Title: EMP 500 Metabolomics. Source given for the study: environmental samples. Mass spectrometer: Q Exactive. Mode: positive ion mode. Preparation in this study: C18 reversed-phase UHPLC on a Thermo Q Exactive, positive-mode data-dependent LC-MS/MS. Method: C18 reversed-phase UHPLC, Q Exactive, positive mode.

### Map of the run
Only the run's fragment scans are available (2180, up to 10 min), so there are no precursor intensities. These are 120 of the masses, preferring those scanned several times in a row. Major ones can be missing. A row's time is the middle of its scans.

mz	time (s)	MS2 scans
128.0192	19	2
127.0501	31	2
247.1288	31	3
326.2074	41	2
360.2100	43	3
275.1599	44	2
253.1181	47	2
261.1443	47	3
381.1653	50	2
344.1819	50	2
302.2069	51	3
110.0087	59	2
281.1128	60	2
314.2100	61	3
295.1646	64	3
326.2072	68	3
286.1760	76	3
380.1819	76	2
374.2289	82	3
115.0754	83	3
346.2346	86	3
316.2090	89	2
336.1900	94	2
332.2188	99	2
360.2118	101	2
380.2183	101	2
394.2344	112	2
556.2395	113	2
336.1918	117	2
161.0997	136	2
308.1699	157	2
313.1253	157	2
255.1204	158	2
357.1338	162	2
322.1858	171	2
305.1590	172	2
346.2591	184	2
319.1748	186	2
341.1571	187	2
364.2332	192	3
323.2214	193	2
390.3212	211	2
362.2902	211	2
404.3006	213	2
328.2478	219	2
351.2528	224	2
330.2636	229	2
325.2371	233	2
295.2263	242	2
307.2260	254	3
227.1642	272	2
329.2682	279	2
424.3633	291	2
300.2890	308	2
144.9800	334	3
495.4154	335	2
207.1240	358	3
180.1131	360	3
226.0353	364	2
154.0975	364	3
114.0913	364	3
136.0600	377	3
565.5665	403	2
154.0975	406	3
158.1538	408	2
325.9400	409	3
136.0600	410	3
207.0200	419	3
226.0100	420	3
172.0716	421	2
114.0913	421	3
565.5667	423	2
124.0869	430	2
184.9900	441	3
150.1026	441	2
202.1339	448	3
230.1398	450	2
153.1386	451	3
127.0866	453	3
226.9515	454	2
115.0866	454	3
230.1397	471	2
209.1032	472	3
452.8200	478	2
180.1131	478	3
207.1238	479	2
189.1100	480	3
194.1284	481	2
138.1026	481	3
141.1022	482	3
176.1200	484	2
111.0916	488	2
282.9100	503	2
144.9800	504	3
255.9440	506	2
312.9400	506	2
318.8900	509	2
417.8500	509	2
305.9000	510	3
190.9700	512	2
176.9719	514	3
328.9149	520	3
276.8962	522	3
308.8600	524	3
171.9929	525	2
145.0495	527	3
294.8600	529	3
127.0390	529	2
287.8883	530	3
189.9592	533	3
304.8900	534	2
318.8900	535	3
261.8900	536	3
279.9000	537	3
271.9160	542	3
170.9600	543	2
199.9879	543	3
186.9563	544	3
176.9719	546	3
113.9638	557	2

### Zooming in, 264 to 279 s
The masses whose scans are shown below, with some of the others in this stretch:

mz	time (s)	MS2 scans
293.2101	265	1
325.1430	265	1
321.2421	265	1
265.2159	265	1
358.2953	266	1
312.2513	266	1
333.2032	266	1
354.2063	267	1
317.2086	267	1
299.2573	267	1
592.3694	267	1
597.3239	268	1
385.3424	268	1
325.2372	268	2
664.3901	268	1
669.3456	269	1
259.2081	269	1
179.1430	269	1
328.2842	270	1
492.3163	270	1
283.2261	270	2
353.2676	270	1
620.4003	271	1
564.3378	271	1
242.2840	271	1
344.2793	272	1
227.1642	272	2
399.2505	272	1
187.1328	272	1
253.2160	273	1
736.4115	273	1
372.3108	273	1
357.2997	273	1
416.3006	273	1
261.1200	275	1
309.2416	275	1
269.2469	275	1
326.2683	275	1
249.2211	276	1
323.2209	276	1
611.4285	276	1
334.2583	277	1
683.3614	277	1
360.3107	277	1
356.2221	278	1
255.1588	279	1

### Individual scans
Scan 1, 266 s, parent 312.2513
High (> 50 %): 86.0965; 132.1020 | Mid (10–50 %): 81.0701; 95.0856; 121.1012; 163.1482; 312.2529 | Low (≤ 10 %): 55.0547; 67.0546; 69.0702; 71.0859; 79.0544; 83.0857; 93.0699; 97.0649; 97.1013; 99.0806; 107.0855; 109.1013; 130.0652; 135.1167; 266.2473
Probably FA 12:1 amide of leucine, C18H33NO3, as [M+H]+.
Peak formulas, by exact mass:
- 312.2529 C18H34NO3+ (precursor)
- 163.1482 C12H19+ (loss of C6H15NO3)
- 132.1020 C6H14NO2+ (loss of C12H20O)
- 130.0652 C9H8N+
- 121.1012 C9H13+ (loss of C9H21NO3)
- 109.1013 C8H13+
- 107.0855 C8H11+
- 97.1013 C7H13+
- 97.0649 C6H9O+
- 95.0856 C7H11+
- 93.0699 C7H9+
- 86.0965 C5H12N+
- 83.0857 C6H11+
- 81.0701 C6H9+
- 79.0544 C6H7+
- 69.0702 C5H9+
- 67.0546 C5H7+
- 55.0547 C4H7+

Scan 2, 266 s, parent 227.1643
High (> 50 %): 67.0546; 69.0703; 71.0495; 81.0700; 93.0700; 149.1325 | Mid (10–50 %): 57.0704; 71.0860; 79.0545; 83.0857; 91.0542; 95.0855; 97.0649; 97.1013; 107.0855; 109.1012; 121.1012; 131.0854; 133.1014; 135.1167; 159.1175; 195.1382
Composition C13H23O3+; not identified further.
Peak formulas, by exact mass:
- 195.1382 C12H19O2+ (loss of CH4O)
- 159.1175 C12H15+
- 149.1325 C11H17+ (loss of C2H6O3)
- 135.1167 C10H15+ (loss of C3H8O3)
- 133.1014 C10H13+
- 131.0854 C10H11+
- 121.1012 C9H13+ (loss of C4H10O3)
- 109.1012 C8H13+ (loss of C5H10O3)
- 107.0855 C8H11+ (loss of C5H12O3)
- 97.1013 C7H13+ (loss of C6H10O3)
- 97.0649 C6H9O+ (loss of C7H14O2)
- 95.0855 C7H11+ (loss of C6H12O3)
- 93.0700 C7H9+ (loss of C6H14O3)
- 91.0542 C7H7+
- 83.0857 C6H11+ (loss of C7H12O3)
- 81.0700 C6H9+ (loss of C7H14O3)
- 79.0545 C6H7+ (loss of C7H16O3)
- 71.0860 C5H11+ (loss of C8H12O3)
- 71.0495 C4H7O+ (loss of C9H16O2)
- 69.0703 C5H9+ (loss of C8H14O3)
- 67.0546 C5H7+ (loss of C8H16O3)
- 57.0704 C4H9+ (loss of C9H14O3)

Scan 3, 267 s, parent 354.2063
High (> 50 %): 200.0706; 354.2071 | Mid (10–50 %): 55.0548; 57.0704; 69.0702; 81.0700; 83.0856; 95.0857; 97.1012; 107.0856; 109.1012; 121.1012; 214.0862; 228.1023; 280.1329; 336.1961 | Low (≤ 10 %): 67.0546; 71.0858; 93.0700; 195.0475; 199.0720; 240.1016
Composition C22H28NO3+; not identified further.
Peak formulas, by exact mass:
- 354.2071 C22H28NO3+ (precursor)
- 336.1961 C22H26NO2+ (loss of H2O)
- 280.1329 C18H18NO2+ (loss of C4H10O)
- 240.1016 C15H14NO2+ (loss of C7H14O)
- 228.1023 C14H14NO2+ (loss of C8H14O)
- 214.0862 C13H12NO2+ (loss of C9H16O)
- 200.0706 C12H10NO2+ (loss of C10H18O)
- 121.1012 C9H13+
- 109.1012 C8H13+
- 107.0856 C8H11+
- 97.1012 C7H13+
- 95.0857 C7H11+
- 93.0700 C7H9+
- 83.0856 C6H11+
- 81.0700 C6H9+
- 71.0858 C5H11+
- 69.0702 C5H9+
- 67.0546 C5H7+
- 57.0704 C4H9+
- 55.0548 C4H7+

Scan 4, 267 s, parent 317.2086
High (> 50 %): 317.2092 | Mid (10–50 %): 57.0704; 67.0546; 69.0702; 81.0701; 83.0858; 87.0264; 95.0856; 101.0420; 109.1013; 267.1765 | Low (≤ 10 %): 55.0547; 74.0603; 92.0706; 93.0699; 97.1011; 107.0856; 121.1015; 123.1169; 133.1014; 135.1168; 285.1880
Composition C18H30NaO3+; not identified further. Another ion of the same compound would help confirm this.
Peak formulas, by exact mass:
- 317.2092 C18H30NaO3+ (precursor)
- 135.1168 C10H15+ (loss of C8H15NaO3)
- 133.1014 C10H13+ (loss of C8H17NaO3)
- 123.1169 C9H15+ (loss of C9H15NaO3)
- 121.1015 C9H13+ (loss of C9H17NaO3)
- 109.1013 C8H13+
- 107.0856 C8H11+
- 97.1011 C7H13+
- 95.0856 C7H11+
- 93.0699 C7H9+
- 83.0858 C6H11+
- 81.0701 C6H9+
- 69.0702 C5H9+
- 67.0546 C5H7+
- 57.0704 C4H9+
- 55.0547 C4H7+

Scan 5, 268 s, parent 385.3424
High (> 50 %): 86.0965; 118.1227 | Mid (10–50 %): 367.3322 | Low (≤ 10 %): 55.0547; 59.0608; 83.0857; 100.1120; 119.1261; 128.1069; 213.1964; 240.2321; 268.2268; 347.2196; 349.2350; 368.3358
Likely formula C22H44N2O3 ([M+H]+, ion C22H45N2O3+).
Structure candidates for C22H44N2O3 [M+H]+, most likely first:
- 29% CCCCCCCCCC(=O)NC(CC(C)C)C(=O)NC(CO)CCCC
- 4% CCCCCCCCCC(=O)NC(CC(C)C)C(=O)NC(CO)CC(C)C (in silico)
- 67% none of these
Peak formulas, by exact mass:
- 367.3322 C22H43N2O2+ (loss of H2O)
- 240.2321 C15H30NO+ (loss of C7H15NO2)
- 128.1069 C7H14NO+
- 118.1227 C6H16NO+
- 86.0965 C5H12N+
- 83.0857 C6H11+
- 59.0608 C2H7N2+

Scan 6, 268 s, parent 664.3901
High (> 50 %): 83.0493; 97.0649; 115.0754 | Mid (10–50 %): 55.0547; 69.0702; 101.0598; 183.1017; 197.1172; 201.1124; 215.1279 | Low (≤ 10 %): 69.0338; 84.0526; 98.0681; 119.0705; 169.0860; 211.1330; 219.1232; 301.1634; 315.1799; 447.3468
Likely formula C32H54O13 ([M+NH4]+, ion C32H58NO13+).
Peak formulas, by exact mass:
- 215.1279 C11H19O4+
- 211.1330 C12H19O3+
- 201.1124 C10H17O4+
- 197.1172 C11H17O3+
- 183.1017 C10H15O3+
- 115.0754 C6H11O2+
- 101.0598 C5H9O2+
- 97.0649 C6H9O+
- 83.0493 C5H7O+
- 69.0702 C5H9+
- 69.0338 C4H5O+
- 55.0547 C4H7+

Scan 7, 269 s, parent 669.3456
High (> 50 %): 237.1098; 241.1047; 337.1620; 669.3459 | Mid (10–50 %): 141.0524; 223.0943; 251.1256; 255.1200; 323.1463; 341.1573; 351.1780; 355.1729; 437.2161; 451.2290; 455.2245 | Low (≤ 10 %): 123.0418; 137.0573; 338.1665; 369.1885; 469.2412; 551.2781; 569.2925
Elutes with scan 6, and together they fit one molecule, C32H54O13, as [M+NH4]+ there and [M+Na]+ here. So this ion is probably C32H54NaO13+.
Peak formulas, by exact mass:
- 669.3459 C32H54NaO13+ (precursor)
- 569.2925 C27H46NaO11+ (loss of C5H8O2)
- 455.2245 C21H36NaO9+
- 451.2290 C22H36NaO8+
- 369.1885 C17H30NaO7+
- 355.1729 C16H28NaO7+
- 351.1780 C17H28NaO6+
- 341.1573 C15H26NaO7+
- 337.1620 C16H26NaO6+
- 323.1463 C15H24NaO6+
- 255.1200 C11H20NaO5+
- 251.1256 C12H20NaO4+
- 241.1047 C10H18NaO5+
- 237.1098 C11H18NaO4+
- 223.0943 C10H16NaO4+
- 141.0524 C5H10NaO3+
- 137.0573 C6H10NaO2+
- 123.0418 C5H8NaO2+

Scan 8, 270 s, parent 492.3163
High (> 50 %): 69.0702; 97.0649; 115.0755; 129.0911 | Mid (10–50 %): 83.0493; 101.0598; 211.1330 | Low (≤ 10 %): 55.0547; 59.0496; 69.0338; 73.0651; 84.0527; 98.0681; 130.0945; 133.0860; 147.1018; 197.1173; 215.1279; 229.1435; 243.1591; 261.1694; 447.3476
Likely formula C24H42O9 ([M+NH4]+, ion C24H46NO9+).
Peak formulas, by exact mass:
- 243.1591 C13H23O4+
- 229.1435 C12H21O4+
- 215.1279 C11H19O4+
- 211.1330 C12H19O3+
- 197.1173 C11H17O3+
- 147.1018 C7H15O3+
- 133.0860 C6H13O3+
- 129.0911 C7H13O2+
- 115.0755 C6H11O2+
- 101.0598 C5H9O2+
- 97.0649 C6H9O+
- 83.0493 C5H7O+
- 73.0651 C4H9O+
- 69.0702 C5H9+
- 69.0338 C4H5O+
- 59.0496 C3H7O+
- 55.0547 C4H7+

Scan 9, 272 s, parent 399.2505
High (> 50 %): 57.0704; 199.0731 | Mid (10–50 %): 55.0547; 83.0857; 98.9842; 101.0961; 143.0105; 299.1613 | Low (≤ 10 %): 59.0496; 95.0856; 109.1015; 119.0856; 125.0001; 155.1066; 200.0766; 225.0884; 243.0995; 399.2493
Tri(butoxyethyl)phosphate, CCCCOCCOP(=O)(OCCOCCCC)OCCOCCCC; C18H39O7P, [M+H]+. No standard was run. Likely class: Organic phosphoric acids and derivatives.
Structure candidates for C18H39O7P [M+H]+, most likely first:
- 97% Tri(butoxyethyl)phosphate, CCCCOCCOP(=O)(OCCOCCCC)OCCOCCCC
- 3% none of these
Peak formulas, by exact mass:
- 399.2493 C18H40O7P+ (precursor)
- 299.1613 C12H28O6P+ from *OP(=O)(OCCOCCCC)OCCOCCCC
- 199.0731 C6H16O5P+
- 143.0105 C2H8O5P+
- 125.0001 C2H6O4P+
- 101.0961 C6H13O+ from *CCOCCCC
- 98.9842 H4O4P+
- 83.0857 C6H11+
- 59.0496 C3H7O+
- 57.0704 C4H9+ from *CCCC
- 55.0547 C4H7+

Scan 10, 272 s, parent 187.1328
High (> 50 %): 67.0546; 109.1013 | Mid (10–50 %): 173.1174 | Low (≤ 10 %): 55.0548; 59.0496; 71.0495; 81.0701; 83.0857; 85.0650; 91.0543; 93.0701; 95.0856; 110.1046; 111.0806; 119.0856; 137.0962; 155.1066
Likely formula C10H18O3 ([M+H]+, ion C10H19O3+).
Structure candidates for C10H18O3 [M+H]+, most likely first:
- 33% Methyl 9-oxononanoate, COC(=O)CCCCCCCC=O
- 67% none of these
Peak formulas, by exact mass:
- 173.1174 C9H17O3+ (loss of CH2)
- 155.1066 C9H15O2+ (loss of CH4O)
- 137.0962 C9H13O+
- 119.0856 C9H11+
- 109.1013 C8H13+ (loss of C2H6O3)
- 95.0856 C7H11+ (loss of C3H8O3)
- 83.0857 C6H11+ (loss of C4H8O3)
- 81.0701 C6H9+ (loss of C4H10O3)
- 67.0546 C5H7+ (loss of C5H12O3)
- 59.0496 C3H7O+ (loss of C7H12O2)

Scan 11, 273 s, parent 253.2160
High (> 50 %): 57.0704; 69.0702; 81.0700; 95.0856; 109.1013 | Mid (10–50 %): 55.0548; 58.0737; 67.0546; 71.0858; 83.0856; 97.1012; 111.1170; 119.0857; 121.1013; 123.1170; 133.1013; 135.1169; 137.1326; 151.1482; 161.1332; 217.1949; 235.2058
Level 3: related to the [M+H-2H2O]+ ion of 8-hydroxy-8-(3-octyloxiran-2-yl)octanoic acid, CCCCCCCCC1OC1C(O)CCCCCCC(=O)O, with -C2H2 (-26.0157 Da). (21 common, 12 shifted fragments) That gives C16H29O2+. Treat the relationship as a lead only.
Peak formulas, by exact mass:
- 235.2058 C16H27O+ (loss of H2O)
- 217.1949 C16H25+ (loss of 2 H2O)
- 151.1482 C11H19+ (loss of C5H10O2)
- 137.1326 C10H17+ (loss of C6H12O2)
- 135.1169 C10H15+ (loss of C6H14O2)
- 133.1013 C10H13+
- 123.1170 C9H15+ (loss of C7H14O2)
- 121.1013 C9H13+ (loss of C7H16O2)
- 119.0857 C9H11+
- 111.1170 C8H15+ (loss of C8H14O2)
- 109.1013 C8H13+ (loss of C8H16O2)
- 97.1012 C7H13+ (loss of C9H16O2)
- 95.0856 C7H11+ (loss of C9H18O2)
- 83.0856 C6H11+ (loss of C10H18O2)
- 81.0700 C6H9+ (loss of C10H20O2)
- 71.0858 C5H11+ (loss of C11H18O2)
- 69.0702 C5H9+ (loss of C11H20O2)
- 67.0546 C5H7+ (loss of C11H22O2)
- 57.0704 C4H9+ (loss of C12H20O2)
- 55.0548 C4H7+ (loss of C12H22O2)

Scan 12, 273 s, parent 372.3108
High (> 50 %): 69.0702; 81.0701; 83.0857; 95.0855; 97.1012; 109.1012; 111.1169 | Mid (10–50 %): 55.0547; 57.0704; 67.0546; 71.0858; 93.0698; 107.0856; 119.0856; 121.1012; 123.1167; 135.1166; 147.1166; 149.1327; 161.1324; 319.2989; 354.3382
Likely formula C21H38O4 ([M+NH4]+, ion C21H42NO4+).
Peak formulas, by exact mass:
- 161.1324 C12H17+
- 149.1327 C11H17+
- 147.1166 C11H15+
- 135.1166 C10H15+
- 123.1167 C9H15+
- 121.1012 C9H13+
- 119.0856 C9H11+
- 111.1169 C8H15+
- 109.1012 C8H13+
- 107.0856 C8H11+
- 97.1012 C7H13+
- 95.0855 C7H11+
- 93.0698 C7H9+
- 83.0857 C6H11+
- 81.0701 C6H9+
- 71.0858 C5H11+
- 69.0702 C5H9+
- 67.0546 C5H7+
- 57.0704 C4H9+
- 55.0547 C4H7+

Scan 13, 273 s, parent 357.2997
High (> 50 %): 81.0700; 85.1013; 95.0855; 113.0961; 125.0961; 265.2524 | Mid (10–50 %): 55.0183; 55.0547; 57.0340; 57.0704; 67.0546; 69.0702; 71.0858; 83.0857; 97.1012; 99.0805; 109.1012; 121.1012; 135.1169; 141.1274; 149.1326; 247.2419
[M+H]+ of MG 18:1, C21H40O4.
Peak formulas, by exact mass:
- 265.2524 C18H33O+ (loss of C3H8O3)
- 247.2419 C18H31+
- 149.1326 C11H17+
- 141.1274 C9H17O+
- 135.1169 C10H15+
- 125.0961 C8H13O+
- 121.1012 C9H13+
- 113.0961 C7H13O+
- 109.1012 C8H13+
- 99.0805 C6H11O+
- 97.1012 C7H13+
- 95.0855 C7H11+
- 85.1013 C6H13+
- 83.0857 C6H11+
- 81.0700 C6H9+
- 71.0858 C5H11+
- 69.0702 C5H9+
- 67.0546 C5H7+
- 57.0704 C4H9+
- 57.0340 C3H5O+
- 55.0547 C4H7+
- 55.0183 C3H3O+

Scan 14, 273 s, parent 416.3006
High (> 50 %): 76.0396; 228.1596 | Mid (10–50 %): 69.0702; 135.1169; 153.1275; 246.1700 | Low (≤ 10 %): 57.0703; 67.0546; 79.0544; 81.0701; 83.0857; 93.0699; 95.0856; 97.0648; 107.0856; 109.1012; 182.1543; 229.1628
Tentative composition C22H42NO6+.
Peak formulas, by exact mass:
- 246.1700 C12H24NO4+ (loss of C10H18O2)
- 228.1596 C12H22NO3+ (loss of C10H20O3)
- 153.1275 C10H17O+
- 135.1169 C10H15+
- 107.0856 C8H11+
- 97.0648 C6H9O+
- 93.0699 C7H9+
- 83.0857 C6H11+
- 76.0396 C2H6NO2+
- 69.0702 C5H9+

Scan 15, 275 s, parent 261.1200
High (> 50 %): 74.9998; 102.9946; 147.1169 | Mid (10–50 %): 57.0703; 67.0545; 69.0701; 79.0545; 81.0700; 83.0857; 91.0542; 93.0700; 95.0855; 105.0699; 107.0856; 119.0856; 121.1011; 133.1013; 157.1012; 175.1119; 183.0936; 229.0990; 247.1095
Low-mass fragments fit 133.1013 C10H13+, 121.1011 C9H13+, 119.0856 C9H11+, 107.0856 C8H11+, 105.0699 C8H9+, 95.0855 C7H11+, 93.0700 C7H9+, 91.0542 C7H7+, 83.0857 C6H11+, 81.0700 C6H9+, 79.0545 C6H7+, 69.0701 C5H9+, 67.0545 C5H7+, 57.0703 C4H9+. Possible markers: 91.0542 (benzyl or tropylium).

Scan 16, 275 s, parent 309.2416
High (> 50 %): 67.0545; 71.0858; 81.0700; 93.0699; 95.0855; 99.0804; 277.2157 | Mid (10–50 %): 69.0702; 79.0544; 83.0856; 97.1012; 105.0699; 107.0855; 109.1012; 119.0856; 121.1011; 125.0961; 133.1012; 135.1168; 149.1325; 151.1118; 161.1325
A weak lead: FA 18:3;O methyl ester, C19H32O3, [M+H]+.
Peak formulas, by exact mass:
- 277.2157 C18H29O2+ (loss of CH4O)
- 161.1325 C12H17+ (loss of C7H16O3)
- 151.1118 C10H15O+ (loss of C9H18O2)
- 149.1325 C11H17+ (loss of C8H16O3)
- 135.1168 C10H15+ (loss of C9H18O3)
- 133.1012 C10H13+ (loss of C9H20O3)
- 125.0961 C8H13O+ (loss of C11H20O2)
- 121.1011 C9H13+ (loss of C10H20O3)
- 119.0856 C9H11+ (loss of C10H22O3)
- 109.1012 C8H13+
- 107.0855 C8H11+
- 105.0699 C8H9+
- 99.0804 C6H11O+
- 97.1012 C7H13+
- 95.0855 C7H11+
- 93.0699 C7H9+
- 83.0856 C6H11+
- 81.0700 C6H9+
- 79.0544 C6H7+
- 71.0858 C5H11+
- 69.0702 C5H9+
- 67.0545 C5H7+

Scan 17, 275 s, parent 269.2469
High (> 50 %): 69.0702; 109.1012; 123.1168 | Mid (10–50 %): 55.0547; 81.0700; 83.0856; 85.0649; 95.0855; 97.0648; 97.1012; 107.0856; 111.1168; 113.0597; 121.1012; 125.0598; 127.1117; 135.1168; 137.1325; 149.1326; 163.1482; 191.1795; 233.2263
Likely formula C17H32O2 ([M+H]+, ion C17H33O2+).
Structure candidates for C17H32O2 [M+H]+, most likely first:
- 16% CC(O)CC1C(C)(O)CCC2C(C)(C)CCCC21C
- 84% none of these
Peak formulas, by exact mass:
- 233.2263 C17H29+ (loss of 2 H2O)
- 191.1795 C14H23+
- 137.1325 C10H17+ (loss of C7H16O2)
- 135.1168 C10H15+
- 127.1117 C8H15O+ (loss of C9H18O)
- 123.1168 C9H15+ (loss of C8H18O2)
- 121.1012 C9H13+
- 113.0597 C6H9O2+ (loss of C11H24)
- 111.1168 C8H15+ (loss of C9H18O2)
- 109.1012 C8H13+ (loss of C9H20O2)
- 107.0856 C8H11+
- 97.1012 C7H13+ (loss of C10H20O2)
- 97.0648 C6H9O+ (loss of C11H24O)
- 95.0855 C7H11+ (loss of C10H22O2)
- 85.0649 C5H9O+ (loss of C12H24O)
- 83.0856 C6H11+ (loss of C11H22O2)
- 81.0700 C6H9+ (loss of C11H24O2)
- 69.0702 C5H9+
- 55.0547 C4H7+

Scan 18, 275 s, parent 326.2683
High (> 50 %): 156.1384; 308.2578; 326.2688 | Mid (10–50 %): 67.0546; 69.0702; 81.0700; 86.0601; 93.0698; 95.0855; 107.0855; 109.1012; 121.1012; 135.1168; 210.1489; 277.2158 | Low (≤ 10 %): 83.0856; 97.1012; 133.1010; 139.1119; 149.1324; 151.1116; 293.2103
Comes out with scan 16, and the two masses fit one molecule, C19H32O3, as [M+H]+ there and [M+NH4]+ here. So this ion is probably C19H36NO3+.
Peak formulas, by exact mass:
- 326.2688 C19H36NO3+ (precursor)
- 308.2578 C19H34NO2+ (loss of H2O)
- 277.2158 C18H29O2+
- 210.1489 C12H20NO2+ (loss of C7H16O)
- 156.1384 C9H18NO+ (loss of C10H18O2)
- 151.1116 C10H15O+ (loss of C9H21NO2)
- 149.1324 C11H17+ (loss of C8H19NO3)
- 139.1119 C9H15O+ (loss of C10H21NO2)
- 135.1168 C10H15+ (loss of C9H21NO3)
- 133.1010 C10H13+
- 121.1012 C9H13+
- 109.1012 C8H13+
- 107.0855 C8H11+
- 97.1012 C7H13+
- 95.0855 C7H11+
- 93.0698 C7H9+
- 83.0856 C6H11+
- 81.0700 C6H9+
- 69.0702 C5H9+
- 67.0546 C5H7+

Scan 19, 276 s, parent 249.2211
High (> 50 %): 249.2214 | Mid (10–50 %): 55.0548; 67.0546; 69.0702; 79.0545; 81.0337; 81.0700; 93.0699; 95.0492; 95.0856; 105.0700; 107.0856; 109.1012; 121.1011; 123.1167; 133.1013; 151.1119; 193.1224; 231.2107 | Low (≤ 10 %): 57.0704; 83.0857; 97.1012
Composition C17H29O+; not identified further.
Peak formulas, by exact mass:
- 249.2214 C17H29O+ (precursor)
- 231.2107 C17H27+ (loss of H2O)
- 151.1119 C10H15O+ (loss of C7H14)
- 133.1013 C10H13+ (loss of C7H16O)
- 123.1167 C9H15+ (loss of C8H14O)
- 121.1011 C9H13+ (loss of C8H16O)
- 109.1012 C8H13+ (loss of C9H16O)
- 107.0856 C8H11+ (loss of C9H18O)
- 105.0700 C8H9+ (loss of C9H20O)
- 97.1012 C7H13+ (loss of C10H16O)
- 95.0856 C7H11+ (loss of C10H18O)
- 95.0492 C6H7O+ (loss of C11H22)
- 93.0699 C7H9+ (loss of C10H20O)
- 83.0857 C6H11+ (loss of C11H18O)
- 81.0700 C6H9+ (loss of C11H20O)
- 81.0337 C5H5O+ (loss of C12H24)
- 79.0545 C6H7+ (loss of C11H22O)
- 69.0702 C5H9+ (loss of C12H20O)
- 67.0546 C5H7+ (loss of C12H22O)
- 57.0704 C4H9+ (loss of C13H20O)
- 55.0548 C4H7+ (loss of C13H22O)

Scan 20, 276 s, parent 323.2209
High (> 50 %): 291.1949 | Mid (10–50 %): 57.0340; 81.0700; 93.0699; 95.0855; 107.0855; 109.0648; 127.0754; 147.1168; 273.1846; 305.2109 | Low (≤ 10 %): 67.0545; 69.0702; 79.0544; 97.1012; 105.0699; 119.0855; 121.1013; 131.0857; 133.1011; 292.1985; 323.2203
Composition C19H31O4+; not identified further.
Peak formulas, by exact mass:
- 323.2203 C19H31O4+ (precursor)
- 305.2109 C19H29O3+ (loss of H2O)
- 291.1949 C18H27O3+ (loss of CH4O)
- 273.1846 C18H25O2+
- 147.1168 C11H15+ (loss of C8H16O4)
- 133.1011 C10H13+ (loss of C9H18O4)
- 131.0857 C10H11+ (loss of C9H20O4)
- 127.0754 C7H11O2+ (loss of C12H20O2)
- 121.1013 C9H13+
- 119.0855 C9H11+
- 109.0648 C7H9O+
- 107.0855 C8H11+
- 105.0699 C8H9+
- 97.1012 C7H13+
- 95.0855 C7H11+
- 93.0699 C7H9+
- 81.0700 C6H9+
- 79.0544 C6H7+
- 69.0702 C5H9+
- 67.0545 C5H7+
- 57.0340 C3H5O+

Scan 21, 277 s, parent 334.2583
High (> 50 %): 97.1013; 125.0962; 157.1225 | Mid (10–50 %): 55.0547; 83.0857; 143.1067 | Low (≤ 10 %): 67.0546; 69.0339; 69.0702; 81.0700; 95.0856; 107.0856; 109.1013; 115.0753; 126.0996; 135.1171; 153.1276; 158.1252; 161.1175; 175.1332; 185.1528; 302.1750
Tentative composition C17H36NO5+.
Peak formulas, by exact mass:
- 175.1332 C9H19O3+ (loss of C8H17NO2)
- 157.1225 C9H17O2+ (loss of C8H19NO3)
- 153.1276 C10H17O+
- 143.1067 C8H15O2+ (loss of C9H21NO3)
- 125.0962 C8H13O+
- 107.0856 C8H11+
- 97.1013 C7H13+
- 95.0856 C7H11+
- 83.0857 C6H11+
- 81.0700 C6H9+
- 69.0702 C5H9+
- 67.0546 C5H7+
- 55.0547 C4H7+

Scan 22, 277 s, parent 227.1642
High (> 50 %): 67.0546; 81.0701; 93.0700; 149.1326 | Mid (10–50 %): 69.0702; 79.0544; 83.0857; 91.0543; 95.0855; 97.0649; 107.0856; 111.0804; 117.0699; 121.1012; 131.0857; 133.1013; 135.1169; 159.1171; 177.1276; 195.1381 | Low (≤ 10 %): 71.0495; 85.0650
Likely formula C13H22O3 ([M+H]+, ion C13H23O3+).
Peak formulas, by exact mass:
- 195.1381 C12H19O2+ (loss of CH4O)
- 177.1276 C12H17O+
- 159.1171 C12H15+
- 149.1326 C11H17+ (loss of C2H6O3)
- 135.1169 C10H15+ (loss of C3H8O3)
- 133.1013 C10H13+
- 131.0857 C10H11+
- 121.1012 C9H13+ (loss of C4H10O3)
- 117.0699 C9H9+
- 111.0804 C7H11O+ (loss of C6H12O2)
- 107.0856 C8H11+ (loss of C5H12O3)
- 97.0649 C6H9O+ (loss of C7H14O2)
- 95.0855 C7H11+ (loss of C6H12O3)
- 93.0700 C7H9+ (loss of C6H14O3)
- 91.0543 C7H7+
- 85.0650 C5H9O+ (loss of C8H14O2)
- 83.0857 C6H11+ (loss of C7H12O3)
- 81.0701 C6H9+ (loss of C7H14O3)
- 79.0544 C6H7+ (loss of C7H16O3)
- 71.0495 C4H7O+ (loss of C9H16O2)
- 69.0702 C5H9+ (loss of C8H14O3)
- 67.0546 C5H7+ (loss of C8H16O3)

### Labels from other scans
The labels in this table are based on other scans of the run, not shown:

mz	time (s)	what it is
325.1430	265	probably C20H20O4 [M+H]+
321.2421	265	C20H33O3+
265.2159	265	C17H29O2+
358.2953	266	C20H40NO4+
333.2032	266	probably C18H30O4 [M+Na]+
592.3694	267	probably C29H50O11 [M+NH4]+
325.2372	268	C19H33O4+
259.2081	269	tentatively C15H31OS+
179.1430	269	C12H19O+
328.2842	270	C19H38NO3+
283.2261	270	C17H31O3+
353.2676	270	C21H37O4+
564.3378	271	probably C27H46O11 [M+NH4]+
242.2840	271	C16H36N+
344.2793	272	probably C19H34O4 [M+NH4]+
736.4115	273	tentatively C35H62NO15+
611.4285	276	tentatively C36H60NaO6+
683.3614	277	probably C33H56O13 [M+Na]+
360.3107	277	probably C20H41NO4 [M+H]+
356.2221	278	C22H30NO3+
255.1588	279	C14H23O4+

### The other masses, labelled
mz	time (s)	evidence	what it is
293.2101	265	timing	probably [M+H-H2O]+ of the molecule that gives 333.2032 (C18H30O4)
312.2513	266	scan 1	likely FA 12:1 amide of leucine, C18H33NO3 [M+H]+
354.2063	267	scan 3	C22H28NO3+
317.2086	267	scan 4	probably C18H30NaO3+
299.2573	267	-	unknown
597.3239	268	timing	probably [M+Na]+ of the molecule that gives 592.3694 (C29H50O11)
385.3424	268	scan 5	probably C22H44N2O3 [M+H]+
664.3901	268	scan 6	probably C32H54O13 [M+NH4]+
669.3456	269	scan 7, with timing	probably [M+Na]+ of the molecule that gives 664.3901 (C32H54O13)
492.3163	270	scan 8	probably C24H42O9 [M+NH4]+
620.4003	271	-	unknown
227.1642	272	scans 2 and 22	probably C13H22O3 [M+H]+
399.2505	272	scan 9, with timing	Tri(butoxyethyl)phosphate, C18H39O7P [M+H]+, usually a lab contaminant, though it may just be [M+2Na-H]+ of the molecule that gives 372.3108 (C21H38O4)
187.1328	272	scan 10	probably C10H18O3 [M+H]+
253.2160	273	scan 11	C16H29O2+
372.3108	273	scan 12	probably C21H38O4 [M+NH4]+
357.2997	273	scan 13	MG 18:1, C21H40O4 [M+H]+
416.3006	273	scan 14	tentatively C22H42NO6+
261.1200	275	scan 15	unknown
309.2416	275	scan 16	tentatively FA 18:3;O methyl ester, C19H32O3 [M+H]+
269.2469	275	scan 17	probably C17H32O2 [M+H]+
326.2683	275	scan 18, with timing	probably [M+NH4]+ of the molecule that gives 309.2416 (tentatively FA 18:3;O methyl ester)
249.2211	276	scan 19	C17H29O+
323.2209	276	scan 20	C19H31O4+
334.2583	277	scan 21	tentatively C17H36NO5+

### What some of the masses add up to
- At 266 s, 2 masses probably come from one molecule, C18H30O4: 333.2032 [M+Na]+ and 293.2101 [M+H-H2O]+.
- At 267 s, 2 masses probably come from one molecule, C29H50O11: 592.3694 [M+NH4]+ and 597.3239 [M+Na]+.
- At 268 s, 2 masses probably come from one molecule, C32H54O13: 664.3901 [M+NH4]+ and 669.3456 [M+Na]+.
- At 275 s, 2 masses probably come from one molecule, tentatively FA 18:3;O methyl ester (C19H32O3): 309.2416 [M+H]+ and 326.2683 [M+NH4]+.